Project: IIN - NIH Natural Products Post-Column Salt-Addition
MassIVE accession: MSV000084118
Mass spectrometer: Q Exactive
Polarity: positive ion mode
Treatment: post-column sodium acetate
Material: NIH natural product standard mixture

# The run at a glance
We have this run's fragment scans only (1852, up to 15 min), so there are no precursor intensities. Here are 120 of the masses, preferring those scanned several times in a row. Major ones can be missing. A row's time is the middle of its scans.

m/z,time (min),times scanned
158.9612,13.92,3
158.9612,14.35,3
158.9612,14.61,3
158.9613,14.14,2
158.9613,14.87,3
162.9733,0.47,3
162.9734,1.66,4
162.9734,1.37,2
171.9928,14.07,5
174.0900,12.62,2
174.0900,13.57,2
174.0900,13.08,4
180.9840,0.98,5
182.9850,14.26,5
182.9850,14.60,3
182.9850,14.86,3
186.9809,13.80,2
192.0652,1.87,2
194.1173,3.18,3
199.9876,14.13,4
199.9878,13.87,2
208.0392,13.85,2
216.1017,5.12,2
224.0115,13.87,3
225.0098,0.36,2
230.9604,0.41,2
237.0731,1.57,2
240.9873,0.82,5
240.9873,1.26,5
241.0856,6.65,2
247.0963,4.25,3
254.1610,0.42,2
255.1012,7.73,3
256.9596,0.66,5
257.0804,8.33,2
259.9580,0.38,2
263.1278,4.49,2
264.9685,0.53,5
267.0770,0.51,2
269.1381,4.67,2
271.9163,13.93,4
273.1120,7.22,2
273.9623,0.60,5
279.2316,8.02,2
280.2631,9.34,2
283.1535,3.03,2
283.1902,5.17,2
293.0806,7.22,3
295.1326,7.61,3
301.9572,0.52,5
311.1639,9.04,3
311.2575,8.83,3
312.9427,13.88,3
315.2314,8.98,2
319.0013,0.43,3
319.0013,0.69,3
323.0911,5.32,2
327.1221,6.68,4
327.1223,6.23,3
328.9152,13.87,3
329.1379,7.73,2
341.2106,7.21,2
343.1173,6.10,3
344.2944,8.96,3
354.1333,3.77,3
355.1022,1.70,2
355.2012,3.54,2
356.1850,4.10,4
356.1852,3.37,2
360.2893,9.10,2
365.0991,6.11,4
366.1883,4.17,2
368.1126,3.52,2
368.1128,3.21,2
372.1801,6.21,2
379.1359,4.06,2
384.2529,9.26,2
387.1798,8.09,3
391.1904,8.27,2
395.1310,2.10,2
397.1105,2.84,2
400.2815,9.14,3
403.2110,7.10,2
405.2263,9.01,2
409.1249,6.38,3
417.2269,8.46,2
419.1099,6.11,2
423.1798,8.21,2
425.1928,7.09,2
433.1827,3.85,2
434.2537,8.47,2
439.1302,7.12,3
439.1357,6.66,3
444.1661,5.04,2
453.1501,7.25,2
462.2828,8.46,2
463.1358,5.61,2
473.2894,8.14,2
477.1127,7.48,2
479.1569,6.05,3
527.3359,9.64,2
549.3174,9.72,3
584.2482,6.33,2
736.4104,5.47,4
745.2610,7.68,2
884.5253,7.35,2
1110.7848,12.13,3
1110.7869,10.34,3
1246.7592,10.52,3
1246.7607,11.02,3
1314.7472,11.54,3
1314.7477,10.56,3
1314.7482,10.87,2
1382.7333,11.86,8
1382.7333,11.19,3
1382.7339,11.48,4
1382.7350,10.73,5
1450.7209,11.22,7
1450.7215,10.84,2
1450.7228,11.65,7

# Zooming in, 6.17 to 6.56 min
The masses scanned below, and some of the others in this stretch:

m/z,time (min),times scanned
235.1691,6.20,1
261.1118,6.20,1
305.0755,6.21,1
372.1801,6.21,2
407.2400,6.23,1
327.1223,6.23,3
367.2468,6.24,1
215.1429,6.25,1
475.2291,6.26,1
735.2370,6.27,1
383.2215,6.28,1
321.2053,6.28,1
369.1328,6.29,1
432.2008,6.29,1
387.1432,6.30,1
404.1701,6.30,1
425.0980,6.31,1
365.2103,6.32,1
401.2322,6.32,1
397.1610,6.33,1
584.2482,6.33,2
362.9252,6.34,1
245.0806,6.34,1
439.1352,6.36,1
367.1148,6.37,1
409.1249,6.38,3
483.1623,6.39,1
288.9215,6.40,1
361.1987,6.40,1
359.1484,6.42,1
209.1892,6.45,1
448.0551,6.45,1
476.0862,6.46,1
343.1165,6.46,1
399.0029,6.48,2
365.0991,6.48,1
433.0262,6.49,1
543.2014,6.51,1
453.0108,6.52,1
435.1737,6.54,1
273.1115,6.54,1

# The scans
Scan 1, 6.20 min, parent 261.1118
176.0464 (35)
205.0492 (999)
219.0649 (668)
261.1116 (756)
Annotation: Ion formula C15H17O4+; adduct and structure open. Confidence 1.00. Class: Coumarins and derivatives.
Peak assignments:
205.0492 C11H9O4+ (C4H8 lost)
219.0649 C12H11O4+ (C3H6 lost)
261.1116 C15H17O4+ precursor

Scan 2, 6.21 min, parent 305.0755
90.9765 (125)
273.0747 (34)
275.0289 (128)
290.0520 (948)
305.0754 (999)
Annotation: Formula candidates: C16H18O2PS+ 0.74. Top candidate: [M+H]+ of C16H17O2PS.

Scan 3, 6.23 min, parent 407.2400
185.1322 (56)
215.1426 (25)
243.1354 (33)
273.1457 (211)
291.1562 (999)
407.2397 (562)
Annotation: [M+Na]+, C21H36O6, CCCCCC(=O)OC1C=C(CO)C(O)(CO)C2(C)C(O)CCC(C)(C)C12, [4,5-dihydroxy-3,4-bis(hydroxymethyl)-4a,8,8-trimethyl-5,6,7,8a-tetrahydro-1H-naphthalen-1-yl] hexanoate [level 2] Regioisomers cannot be ruled out by MS2.
Peak assignments:
185.1322 C14H17+
215.1426 C15H19O+
243.1354 C14H20NaO2+
273.1457 C15H22NaO3+
291.1562 C15H24NaO4+
407.2397 C21H36NaO6+ precursor

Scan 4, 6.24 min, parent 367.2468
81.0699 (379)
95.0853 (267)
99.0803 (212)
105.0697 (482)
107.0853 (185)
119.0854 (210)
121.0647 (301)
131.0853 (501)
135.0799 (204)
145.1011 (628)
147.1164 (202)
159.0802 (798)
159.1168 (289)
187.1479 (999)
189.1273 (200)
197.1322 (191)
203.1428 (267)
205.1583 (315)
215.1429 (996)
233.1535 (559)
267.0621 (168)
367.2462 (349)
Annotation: Likely formula C21H34O5 ([M+H]+, ion C21H35O5+). Confidence 0.97. Class: Fatty Acyls.
Structure candidates, most likely first:
Nanangenine F, CCCCCC(=O)OC1C=C(C)C(O)(C=O)C2(C)C(O)CCC(C)(C)C12 as [M+H]+: 21%
CCCCCC(=O)OC1C=C(CO)C(O)(CO)C2(C)C(O)CCC(C)(C)C12 as [M+H-H2O]+: 15%
CCCCCC(=O)OCC1(CO)CC(=CC=C(C(C)C)C(C)C)C(=O)O1 as [M+H]+: 4%
CCCCCC(=O)OC1C=C(CO)C(O)(C=O)C2(C)CCCC(C)(C)C12 as [M+H]+ (in silico): 4%
not listed: 56%
Peak assignments:
81.0699 C6H9+
95.0853 C7H11+
99.0803 C6H11O+
105.0697 C8H9+
107.0853 C8H11+
119.0854 C9H11+
121.0647 C8H9O+
131.0853 C10H11+
135.0799 C9H11O+
145.1011 C11H13+
147.1164 C11H15+
159.0802 C11H11O+
159.1168 C12H15+
187.1479 C14H19+
189.1273 C13H17O+
197.1322 C15H17+
203.1428 C14H19O+
205.1583 C14H21O+
233.1535 C15H21O2+
367.2462 C21H35O5+ precursor

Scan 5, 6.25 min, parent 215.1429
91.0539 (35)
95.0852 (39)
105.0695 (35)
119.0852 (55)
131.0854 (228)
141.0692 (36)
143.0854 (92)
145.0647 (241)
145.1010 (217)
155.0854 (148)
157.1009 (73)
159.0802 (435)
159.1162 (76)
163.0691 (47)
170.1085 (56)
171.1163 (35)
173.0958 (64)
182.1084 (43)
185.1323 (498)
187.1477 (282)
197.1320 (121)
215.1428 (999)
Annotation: Ion formula C15H19O+; adduct and structure open. Confidence 1.00.
Peak assignments:
91.0539 C7H7+
95.0852 C7H11+
105.0695 C8H9+
119.0852 C9H11+ (C6H8O lost)
131.0854 C10H11+ (C5H8O lost)
141.0692 C11H9+ (C4H10O lost)
143.0854 C11H11+ (C4H8O lost)
145.0647 C10H9O+ (C5H10 lost)
145.1010 C11H13+ (C4H6O lost)
155.0854 C12H11+ (C3H8O lost)
157.1009 C12H13+ (C3H6O lost)
159.0802 C11H11O+ (C4H8 lost)
159.1162 C12H15+ (C3H4O lost)
170.1085 C13H14+•
171.1163 C13H15+ (C2H4O lost)
173.0958 C12H13O+ (C3H6 lost)
185.1323 C14H17+ (CH2O lost)
187.1477 C14H19+ (CO lost)
197.1320 C15H17+ (H2O lost)
215.1428 C15H19O+ precursor

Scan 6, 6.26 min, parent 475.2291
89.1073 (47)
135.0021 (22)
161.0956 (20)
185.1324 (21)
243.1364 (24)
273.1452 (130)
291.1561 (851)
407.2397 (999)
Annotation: Unassigned.

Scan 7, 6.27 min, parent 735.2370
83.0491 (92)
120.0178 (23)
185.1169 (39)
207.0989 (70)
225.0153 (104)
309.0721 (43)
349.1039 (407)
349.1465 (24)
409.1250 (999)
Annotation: Ion formula C40H40NaO12+; adduct and structure open. Confidence 0.95. Class: Coumarins and derivatives.
Peak assignments:
83.0491 C5H7O+
207.0989 C10H16NaO3+
225.0153 C11H6NaO4+
309.0721 C16H14NaO5+
349.1039 C19H18NaO5+
409.1250 C21H22NaO7+

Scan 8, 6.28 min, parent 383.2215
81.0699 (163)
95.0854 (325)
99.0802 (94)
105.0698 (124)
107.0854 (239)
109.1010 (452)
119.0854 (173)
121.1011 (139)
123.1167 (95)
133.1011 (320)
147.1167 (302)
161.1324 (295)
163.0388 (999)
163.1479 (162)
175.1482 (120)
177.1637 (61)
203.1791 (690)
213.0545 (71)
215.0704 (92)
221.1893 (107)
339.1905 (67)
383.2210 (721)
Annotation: [M+H]+ of 7-[(6-hydroxy-5,5,8a-trimethyl-2-methylidene-3,4,4a,6,7,8-hexahydro-1H-naphthalen-1-yl)methoxy]chromen-2-one (C24H30O4); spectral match. C=C1CCC2C(C)(C)C(O)CCC2(C)C1COc1ccc2ccc(=O)oc2c1 Could also be 7-[(6-hydroxy-2,5,5,8a-tetramethyl-1,4,4a,6,7,8-hexahydronaphthalen-1-yl)methoxy]chromen-2-one (CC1=CCC2C(C)(C)C(O)CCC2(C)C1COc1ccc2ccc(=O)oc2c1).
Peak assignments:
81.0699 C6H9+
95.0854 C7H11+
105.0698 C8H9+
107.0854 C8H11+
109.1010 C8H13+
119.0854 C9H11+
121.1011 C9H13+
123.1167 C9H15+
133.1011 C10H13+
147.1167 C11H15+
161.1324 C12H17+
163.0388 C9H7O3+
163.1479 C12H19+
175.1482 C13H19+
177.1637 C13H21+
203.1791 C15H23+
213.0545 C13H9O3+
215.0704 C13H11O3+
383.2210 C24H31O4+ precursor

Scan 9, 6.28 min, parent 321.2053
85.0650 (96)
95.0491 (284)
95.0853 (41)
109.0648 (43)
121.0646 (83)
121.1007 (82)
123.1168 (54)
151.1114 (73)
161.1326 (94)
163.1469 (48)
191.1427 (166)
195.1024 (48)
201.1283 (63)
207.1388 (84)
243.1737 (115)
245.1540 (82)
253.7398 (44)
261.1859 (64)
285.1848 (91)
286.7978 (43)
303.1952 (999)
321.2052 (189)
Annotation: Likely formula C19H28O4 ([M+H]+, ion C19H29O4+). Confidence 0.80.
Peak assignments:
85.0650 C5H9O+
95.0491 C6H7O+
95.0853 C7H11+
109.0648 C7H9O+
121.0646 C8H9O+
121.1007 C9H13+
123.1168 C9H15+
151.1114 C10H15O+
161.1326 C12H17+
163.1469 C12H19+
191.1427 C13H19O+
243.1737 C17H23O+ (C2H6O3 lost)
245.1540 C16H21O2+ (C3H8O2 lost)
285.1848 C19H25O2+ (2 H2O lost)
303.1952 C19H27O3+ (H2O lost)
321.2052 C19H29O4+ precursor

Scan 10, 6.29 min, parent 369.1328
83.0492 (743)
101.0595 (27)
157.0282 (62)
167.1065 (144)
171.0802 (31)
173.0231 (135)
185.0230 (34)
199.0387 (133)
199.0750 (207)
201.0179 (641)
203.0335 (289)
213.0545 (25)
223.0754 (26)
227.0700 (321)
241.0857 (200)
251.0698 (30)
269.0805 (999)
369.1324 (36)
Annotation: Ion formula C21H21O6+; adduct and structure open. Confidence 1.00.
Peak assignments:
83.0492 C5H7O+
167.1065 C10H15O2+
199.0387 C12H7O3+
199.0750 C13H11O2+
203.0335 C11H7O4+
227.0700 C14H11O3+
241.0857 C15H13O3+
269.0805 C16H13O4+
369.1324 C21H21O6+ precursor

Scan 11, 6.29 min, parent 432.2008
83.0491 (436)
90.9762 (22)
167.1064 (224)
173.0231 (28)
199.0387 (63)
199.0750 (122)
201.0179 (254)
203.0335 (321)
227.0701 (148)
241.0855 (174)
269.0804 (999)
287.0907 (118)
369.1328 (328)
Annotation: Likely formula C23H26O7 ([M+NH4]+, ion C23H30NO7+). Confidence 1.00.
Structure candidates for C23H26O7 [M+NH4]+, most likely first:
CC=C(C)C(=O)OC(COc1c2occc2cc2ccc(=O)oc12)C(C)(C)OCC (in silico): 17%
not listed: 83%
Peak assignments:
83.0491 C5H7O+
167.1064 C10H15O2+
199.0387 C12H7O3+
199.0750 C13H11O2+
203.0335 C11H7O4+
227.0701 C14H11O3+
241.0855 C15H13O3+
269.0804 C16H13O4+
287.0907 C16H15O5+
369.1328 C21H21O6+

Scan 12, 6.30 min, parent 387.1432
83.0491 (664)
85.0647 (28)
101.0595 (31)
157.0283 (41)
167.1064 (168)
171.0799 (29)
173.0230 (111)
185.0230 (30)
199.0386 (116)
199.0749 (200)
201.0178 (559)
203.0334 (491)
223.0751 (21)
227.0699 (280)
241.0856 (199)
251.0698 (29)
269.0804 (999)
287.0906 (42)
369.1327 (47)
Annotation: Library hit: [3-hydroxy-3-methyl-1-(7-oxofuro[3,2-g]chromen-9-yl)oxybutan-2-yl] (Z)-2-methylbut-2-enoate; C21H22O7; [M+H]+; CC=C(C)C(=O)OC(COc1c2occc2cc2ccc(=O)oc12)C(C)(C)O. The isomer [3-hydroxy-2-methyl-4-(7-oxofuro[3,2-g]chromen-9-yl)oxybutan-2-yl] (Z)-2-methylbut-2-enoate (CC=C(C)C(=O)OC(C)(C)C(O)COc1c2occc2cc2ccc(=O)oc12) fits about as well.
Peak assignments:
83.0491 C5H7O+
85.0647 C5H9O+
101.0595 C5H9O2+
167.1064 C10H15O2+
171.0799 C12H11O+
199.0386 C12H7O3+
199.0749 C13H11O2+
203.0334 C11H7O4+
227.0699 C14H11O3+
241.0856 C15H13O3+
251.0698 C16H11O3+
269.0804 C16H13O4+
287.0906 C16H15O5+
369.1327 C21H21O6+ (H2O lost)

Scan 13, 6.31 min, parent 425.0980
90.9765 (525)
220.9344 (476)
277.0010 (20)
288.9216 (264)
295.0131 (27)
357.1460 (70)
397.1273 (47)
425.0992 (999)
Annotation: Appears at about the same time as scan 12, and the two masses fit one molecule, C21H22O7, as [M+H]+ there and [M+K]+ here. So this ion is probably C21H22KO7+.

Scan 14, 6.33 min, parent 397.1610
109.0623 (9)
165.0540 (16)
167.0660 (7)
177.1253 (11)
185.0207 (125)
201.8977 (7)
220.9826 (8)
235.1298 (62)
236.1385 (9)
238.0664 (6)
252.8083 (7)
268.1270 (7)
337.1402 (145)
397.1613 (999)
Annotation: Likely formula C21H26O6 ([M+Na]+, ion C21H26NaO6+). Confidence 0.99.
Structure candidates for C21H26O6 [M+Na]+, most likely first:
CC(=O)OC(C)(C)C(O)CCC(C)=CCOc1ccc2ccc(=O)oc2c1 (in silico): 10%
CC(=O)OC(CCC(C)=CCOc1ccc2ccc(=O)oc2c1)C(C)(C)O (in silico): 9%
not listed: 81%
Peak assignments:
109.0623 C5H10NaO+
165.0540 C9H9O3+
177.1253 C10H18NaO+
185.0207 C9H6NaO3+
235.1298 C12H20NaO3+
337.1402 C19H22NaO4+ (C2H4O2 lost)
397.1613 C21H26NaO6+ precursor

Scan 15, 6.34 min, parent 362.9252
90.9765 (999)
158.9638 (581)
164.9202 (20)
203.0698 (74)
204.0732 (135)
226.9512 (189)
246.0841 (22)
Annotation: Likely salt cluster ion. Confidence 0.94.

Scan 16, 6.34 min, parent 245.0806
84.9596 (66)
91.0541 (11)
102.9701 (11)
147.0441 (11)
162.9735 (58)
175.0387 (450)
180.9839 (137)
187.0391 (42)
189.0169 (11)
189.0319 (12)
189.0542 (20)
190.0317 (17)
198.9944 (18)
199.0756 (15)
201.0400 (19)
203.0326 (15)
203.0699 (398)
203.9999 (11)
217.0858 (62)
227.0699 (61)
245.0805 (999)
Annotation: [M+H-H2O]+ of C14H14O5, probably Khellactone, CC1(C)Oc2ccc3ccc(=O)oc3c2C(O)C1O. Confidence 0.85.
Structure candidates for C14H14O5 [M+H-H2O]+, most likely first:
Khellactone, CC1(C)Oc2ccc3ccc(=O)oc3c2C(O)C1O: 85%
CC1(C)Oc2c(ccc3ccc(=O)oc23)C(O)C1O: 5%
CC1(C)Oc2ccc3c(=O)ccoc3c2C(O)C1O: 4%
not listed: 6%
Peak assignments:
175.0387 C10H7O3+ (C4H6O lost)
187.0391 C11H7O3+ (C3H6O lost)
189.0542 C11H9O3+ (C3H4O lost)
203.0699 C12H11O3+ (C2H2O lost)
217.0858 C13H13O3+ (CO lost)
227.0699 C14H11O3+ (H2O lost)
245.0805 C14H13O4+ precursor

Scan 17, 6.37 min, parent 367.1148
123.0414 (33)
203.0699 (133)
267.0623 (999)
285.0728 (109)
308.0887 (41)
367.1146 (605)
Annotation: Likely formula C19H20O6 ([M+Na]+, ion C19H20NaO6+). Confidence 0.96.
Structure candidates for C19H20O6 [M+Na]+, most likely first:
Lasepitin, CC=C(C)C(=O)OC1c2c(ccc3ccc(=O)oc23)OC(C)(C)C1O: 23%
Isolaserpitin, CC=C(C)C(=O)OC1C(O)c2c(ccc3ccc(=O)oc23)OC1(C)C: 5%
not listed: 72%
Peak assignments:
203.0699 C12H11O3+
267.0623 C14H12NaO4+
285.0728 C14H14NaO5+ (C5H6O lost)
367.1146 C19H20NaO6+ precursor

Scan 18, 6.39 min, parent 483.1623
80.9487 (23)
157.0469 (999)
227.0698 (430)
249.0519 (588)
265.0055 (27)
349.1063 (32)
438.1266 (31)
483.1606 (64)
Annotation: Likely formula C24H28O9 ([M+Na]+, ion C24H28NaO9+). Confidence 0.99.
Peak assignments:
157.0469 C5H10NaO4+
227.0698 C14H11O3+
249.0519 C14H10NaO3+
483.1606 C24H28NaO9+ precursor

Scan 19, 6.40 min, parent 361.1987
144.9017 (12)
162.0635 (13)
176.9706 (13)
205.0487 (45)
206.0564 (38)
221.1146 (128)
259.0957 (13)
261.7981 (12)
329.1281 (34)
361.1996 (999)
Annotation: Tentative composition C19H30NaO5+.

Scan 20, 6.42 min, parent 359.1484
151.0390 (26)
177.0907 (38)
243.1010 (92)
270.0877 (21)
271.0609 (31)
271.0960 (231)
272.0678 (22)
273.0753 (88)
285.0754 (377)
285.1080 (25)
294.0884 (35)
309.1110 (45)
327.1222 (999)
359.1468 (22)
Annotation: [M+H]+ of C20H22O6; best candidate, uncertain: Aspergillusether B, CC=C(C)c1cc(O)c(C)c(O)c1Oc1cc(O)cc(C)c1C(=O)OC. Confidence 0.62.
Structure candidates for C20H22O6 [M+H]+, most likely first:
Aspergillusether B, CC=C(C)c1cc(O)c(C)c(O)c1Oc1cc(O)cc(C)c1C(=O)OC: 62%
not listed: 38%
Peak assignments:
243.1010 C15H15O3+
271.0960 C16H15O4+ (C4H8O2 lost)
273.0753 C15H13O5+ (C5H10O lost)
285.0754 C16H13O5+ (C4H10O lost)
309.1110 C19H17O4+
327.1222 C19H19O5+ (CH4O lost)
359.1468 C20H23O6+ precursor

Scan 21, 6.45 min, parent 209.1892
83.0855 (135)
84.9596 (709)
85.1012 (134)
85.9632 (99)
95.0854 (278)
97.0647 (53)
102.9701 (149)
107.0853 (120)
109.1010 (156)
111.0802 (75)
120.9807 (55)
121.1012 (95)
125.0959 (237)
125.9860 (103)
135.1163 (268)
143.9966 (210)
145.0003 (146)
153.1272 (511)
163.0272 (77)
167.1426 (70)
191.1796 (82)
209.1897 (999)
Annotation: Ion formula C14H25O+; adduct and structure open. Confidence 0.97.
Peak assignments:
83.0855 C6H11+
85.1012 C6H13+
95.0854 C7H11+
97.0647 C6H9O+
107.0853 C8H11+
109.1010 C8H13+
111.0802 C7H11O+ (C7H14 lost)
121.1012 C9H13+ (C5H12O lost)
125.0959 C8H13O+ (C6H12 lost)
135.1163 C10H15+ (C4H10O lost)
153.1272 C10H17O+ (C4H8 lost)
167.1426 C11H19O+ (C3H6 lost)
191.1796 C14H23+ (H2O lost)
209.1897 C14H25O+ precursor

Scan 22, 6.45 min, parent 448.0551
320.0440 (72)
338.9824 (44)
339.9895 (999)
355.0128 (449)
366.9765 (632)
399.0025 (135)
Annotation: Likely formula C18H16Cl2O8 ([M+NH4]+, ion C18H20Cl2NO8+). Confidence 0.94. Class: Benzene and substituted derivatives.
Structure candidates for C18H16Cl2O8 [M+NH4]+, most likely first:
methyl dichloroasterrate, COC(=O)c1cc(O)cc(OC)c1Oc1c(Cl)c(C)c(Cl)c(O)c1C(=O)OC: 10%
not listed: 90%
Peak assignments:
320.0440 C13H16Cl2NO4+
338.9824 C15H9Cl2O5+
339.9895 C15H10Cl2O5+•
355.0128 C16H13Cl2O5+ (C2H7NO3 lost)
366.9765 C16H9Cl2O6+
399.0025 C17H13Cl2O7+

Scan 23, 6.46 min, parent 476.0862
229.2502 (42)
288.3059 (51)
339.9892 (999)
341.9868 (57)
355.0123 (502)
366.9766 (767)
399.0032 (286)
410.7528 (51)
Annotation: Likely formula C20H20Cl2O8 ([M+NH4]+, ion C20H24Cl2NO8+). Confidence 0.92. Class: Benzene and substituted derivatives.
Structure candidates for C20H20Cl2O8 [M+NH4]+, most likely first:
CCCOC(=O)c1c(O)c(Cl)c(C)c(Cl)c1Oc1c(OC)cc(O)cc1C(=O)OC (in silico): 18%
not listed: 82%
Peak assignments:
339.9892 C15H10Cl2O5+•
355.0123 C16H13Cl2O5+
399.0032 C17H13Cl2O7+

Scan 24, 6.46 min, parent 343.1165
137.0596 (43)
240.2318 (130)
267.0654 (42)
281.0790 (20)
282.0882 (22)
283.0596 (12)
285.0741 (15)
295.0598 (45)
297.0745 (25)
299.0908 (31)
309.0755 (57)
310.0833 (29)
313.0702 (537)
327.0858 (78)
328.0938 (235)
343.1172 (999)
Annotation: Likely formula C19H18O6 ([M+H]+, ion C19H19O6+). Confidence 0.94.
Structure candidates for C19H18O6 [M+H]+, most likely first:
zapotin, COc1cccc(OC)c1-c1cc(=O)c2c(OC)c(OC)ccc2o1: 11%
not listed: 89%
Peak assignments:
137.0596 C8H9O2+
267.0654 C16H11O4+ (C3H8O2 lost)
295.0598 C17H11O5+
297.0745 C17H13O5+ (C2H6O lost)
299.0908 C17H15O5+ (C2H4O lost)
309.0755 C18H13O5+
313.0702 C17H13O6+ (C2H6 lost)
327.0858 C18H15O6+ (CH4 lost)
328.0938 C18H16O6+•
343.1172 C19H19O6+ precursor

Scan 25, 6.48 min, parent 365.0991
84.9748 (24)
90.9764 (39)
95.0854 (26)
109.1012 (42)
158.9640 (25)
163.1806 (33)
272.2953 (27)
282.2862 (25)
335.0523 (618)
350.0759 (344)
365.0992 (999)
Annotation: Comes out with scan 24, and together they fit one molecule, C19H18O6, as [M+H]+ there and [M+Na]+ here. So this ion is probably C19H18NaO6+.
Structure candidates for C19H18O6 [M+Na]+, most likely first:
Scutellarein tetramethyl ether, COc1ccc(-c2cc(=O)c3c(OC)c(OC)c(OC)cc3o2)cc1: 29%
6-Demethoxytangeretin, COc1ccc(-c2cc(=O)c3c(OC)cc(OC)c(OC)c3o2)cc1: 7%
2-(4-hydroxy-3-methylphenyl)-5,6,7-trimethoxychromen-4-one, COc1cc2oc(-c3ccc(O)c(C)c3)cc(=O)c2c(OC)c1OC: 5%
COc1cc(OC)c2c(=O)cc(-c3ccc(OC)c(OC)c3)oc2c1: 3%
not listed: 56%
Peak assignments:
95.0854 C7H11+
109.1012 C8H13+
335.0523 C17H12NaO6+ (C2H6 lost)
350.0759 C18H15NaO6+•
365.0992 C19H18NaO6+ precursor

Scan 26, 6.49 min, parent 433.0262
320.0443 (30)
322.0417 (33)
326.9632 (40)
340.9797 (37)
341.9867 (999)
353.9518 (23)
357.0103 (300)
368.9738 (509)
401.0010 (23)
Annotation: Likely inorganic or metal-containing ion. Confidence 0.80.

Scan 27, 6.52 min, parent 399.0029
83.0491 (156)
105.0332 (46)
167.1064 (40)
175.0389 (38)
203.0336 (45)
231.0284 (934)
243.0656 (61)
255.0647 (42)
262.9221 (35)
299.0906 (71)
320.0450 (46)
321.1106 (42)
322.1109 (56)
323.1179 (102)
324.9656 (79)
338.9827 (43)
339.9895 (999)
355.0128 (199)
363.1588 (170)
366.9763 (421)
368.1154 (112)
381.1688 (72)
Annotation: [M+H]+ of C17H12Cl2O7; best candidate, uncertain: Geodin, COC(=O)C1=CC(=O)C=C(OC)C12Oc1c(Cl)c(C)c(Cl)c(O)c1C2=O. Confidence 0.63.
Structure candidates for C17H12Cl2O7 [M+H]+, most likely first:
Geodin, COC(=O)C1=CC(=O)C=C(OC)C12Oc1c(Cl)c(C)c(Cl)c(O)c1C2=O: 63%
not listed: 37%
Peak assignments:
83.0491 C5H7O+
105.0332 C7H5O+
203.0336 C11H7O4+
231.0284 C12H7O5+
243.0656 C14H11O4+
255.0647 C15H11O4+
324.9656 C14H7Cl2O5+ (C3H6O2 lost)
338.9827 C15H9Cl2O5+ (C2H4O2 lost)
339.9895 C15H10Cl2O5+•
355.0128 C16H13Cl2O5+ (CO2 lost)
366.9763 C16H9Cl2O6+ (CH4O lost)

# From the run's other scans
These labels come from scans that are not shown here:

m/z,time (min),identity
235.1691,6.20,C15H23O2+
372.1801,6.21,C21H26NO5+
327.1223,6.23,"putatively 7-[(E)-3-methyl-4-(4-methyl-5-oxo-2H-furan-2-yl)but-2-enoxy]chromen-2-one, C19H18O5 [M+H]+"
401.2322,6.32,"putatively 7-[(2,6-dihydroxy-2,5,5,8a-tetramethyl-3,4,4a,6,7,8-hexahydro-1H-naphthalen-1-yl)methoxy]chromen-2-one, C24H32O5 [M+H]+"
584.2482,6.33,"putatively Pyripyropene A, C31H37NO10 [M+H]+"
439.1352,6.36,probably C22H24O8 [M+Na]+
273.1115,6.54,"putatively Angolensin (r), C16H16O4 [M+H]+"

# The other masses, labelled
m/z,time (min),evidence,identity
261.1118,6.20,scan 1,C15H17O4+
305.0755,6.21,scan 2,unknown
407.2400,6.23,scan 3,"putatively [4,5-dihydroxy-3,4-bis(hydroxymethyl)-4a,8,8-trimethyl-5,6,7,8a-tetrahydro-1H-naphthalen-1-yl] hexanoate, C21H36O6 [M+Na]+"
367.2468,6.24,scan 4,probably C21H34O5 [M+H]+
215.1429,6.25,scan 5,C15H19O+
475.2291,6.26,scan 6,unknown
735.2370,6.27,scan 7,C40H40NaO12+
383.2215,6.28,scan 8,"putatively 7-[(6-hydroxy-5,5,8a-trimethyl-2-methylidene-3,4,4a,6,7,8-hexahydro-1H-naphthalen-1-yl)methoxy]chromen-2-one or an isomer, C24H30O4 [M+H]+"
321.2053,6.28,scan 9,probably C19H28O4 [M+H]+
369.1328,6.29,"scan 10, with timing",probably [M+H-H2O]+ of the molecule that gives 387.1432 (C21H22O7)
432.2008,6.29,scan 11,probably C23H26O7 [M+NH4]+
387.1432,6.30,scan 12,"putatively [3-hydroxy-3-methyl-1-(7-oxofuro[3,2-g]chromen-9-yl)oxybutan-2-yl] (Z)-2-methylbut-2-enoate or an isomer, C21H22O7 [M+H]+"
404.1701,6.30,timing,probably [M+NH4]+ of the molecule that gives 387.1432 (C21H22O7)
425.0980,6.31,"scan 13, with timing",probably [M+K]+ of the molecule that gives 387.1432 (C21H22O7)
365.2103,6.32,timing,probably [M+H-H2O]+ of the molecule that gives 383.2215 (C24H30O4)
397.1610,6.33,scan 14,probably C21H26O6 [M+Na]+
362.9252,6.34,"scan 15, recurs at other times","probably a salt cluster ion (perhaps background, or a peak's tail)"
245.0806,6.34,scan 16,"likely Khellactone, C14H14O5 [M+H-H2O]+"
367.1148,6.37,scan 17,probably C19H20O6 [M+Na]+
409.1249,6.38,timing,probably [M+Na]+ of the molecule that gives 387.1432 (C21H22O7)
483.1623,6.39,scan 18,probably C24H28O9 [M+Na]+
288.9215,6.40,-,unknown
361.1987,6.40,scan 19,tentatively C19H30NaO5+
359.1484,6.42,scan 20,"tentatively Aspergillusether B, C20H22O6 [M+H]+"
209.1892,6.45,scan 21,C14H25O+
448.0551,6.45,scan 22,probably C18H16Cl2O8 [M+NH4]+
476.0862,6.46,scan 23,probably C20H20Cl2O8 [M+NH4]+
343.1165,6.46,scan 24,probably C19H18O6 [M+H]+
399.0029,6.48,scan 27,"tentatively Geodin, C17H12Cl2O7 [M+H]+"
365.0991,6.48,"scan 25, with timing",probably [M+Na]+ of the molecule that gives 343.1165 (C19H18O6)
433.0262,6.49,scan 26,probably an inorganic or metal-containing ion
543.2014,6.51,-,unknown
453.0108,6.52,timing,probably [M+Na]+ of the molecule that gives 448.0551 (C18H16Cl2O8)
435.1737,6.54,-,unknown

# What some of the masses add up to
- At 6.28 min, 2 masses probably come from one molecule, putatively 7-[(6-hydroxy-5,5,8a-trimethyl-2-methylidene-3,4,4a,6,7,8-hexahydro-1H-naphthalen-1-yl)methoxy]chromen-2-one or an isomer (C24H30O4): 383.2215 [M+H]+ and 365.2103 [M+H-H2O]+.
- At 6.30 min, 5 masses probably come from one molecule, putatively [3-hydroxy-3-methyl-1-(7-oxofuro[3,2-g]chromen-9-yl)oxybutan-2-yl] (Z)-2-methylbut-2-enoate or an isomer (C21H22O7): 387.1432 [M+H]+, 409.1249 [M+Na]+, 404.1701 [M+NH4]+, 425.0980 [M+K]+ and 369.1328 [M+H-H2O]+.
- At 6.45 min, 2 masses probably come from one molecule, C18H16Cl2O8: 448.0551 [M+NH4]+ and 453.0108 [M+Na]+.
- At 6.46 min, 2 masses probably come from one molecule, C19H18O6: 343.1165 [M+H]+ and 365.0991 [M+Na]+.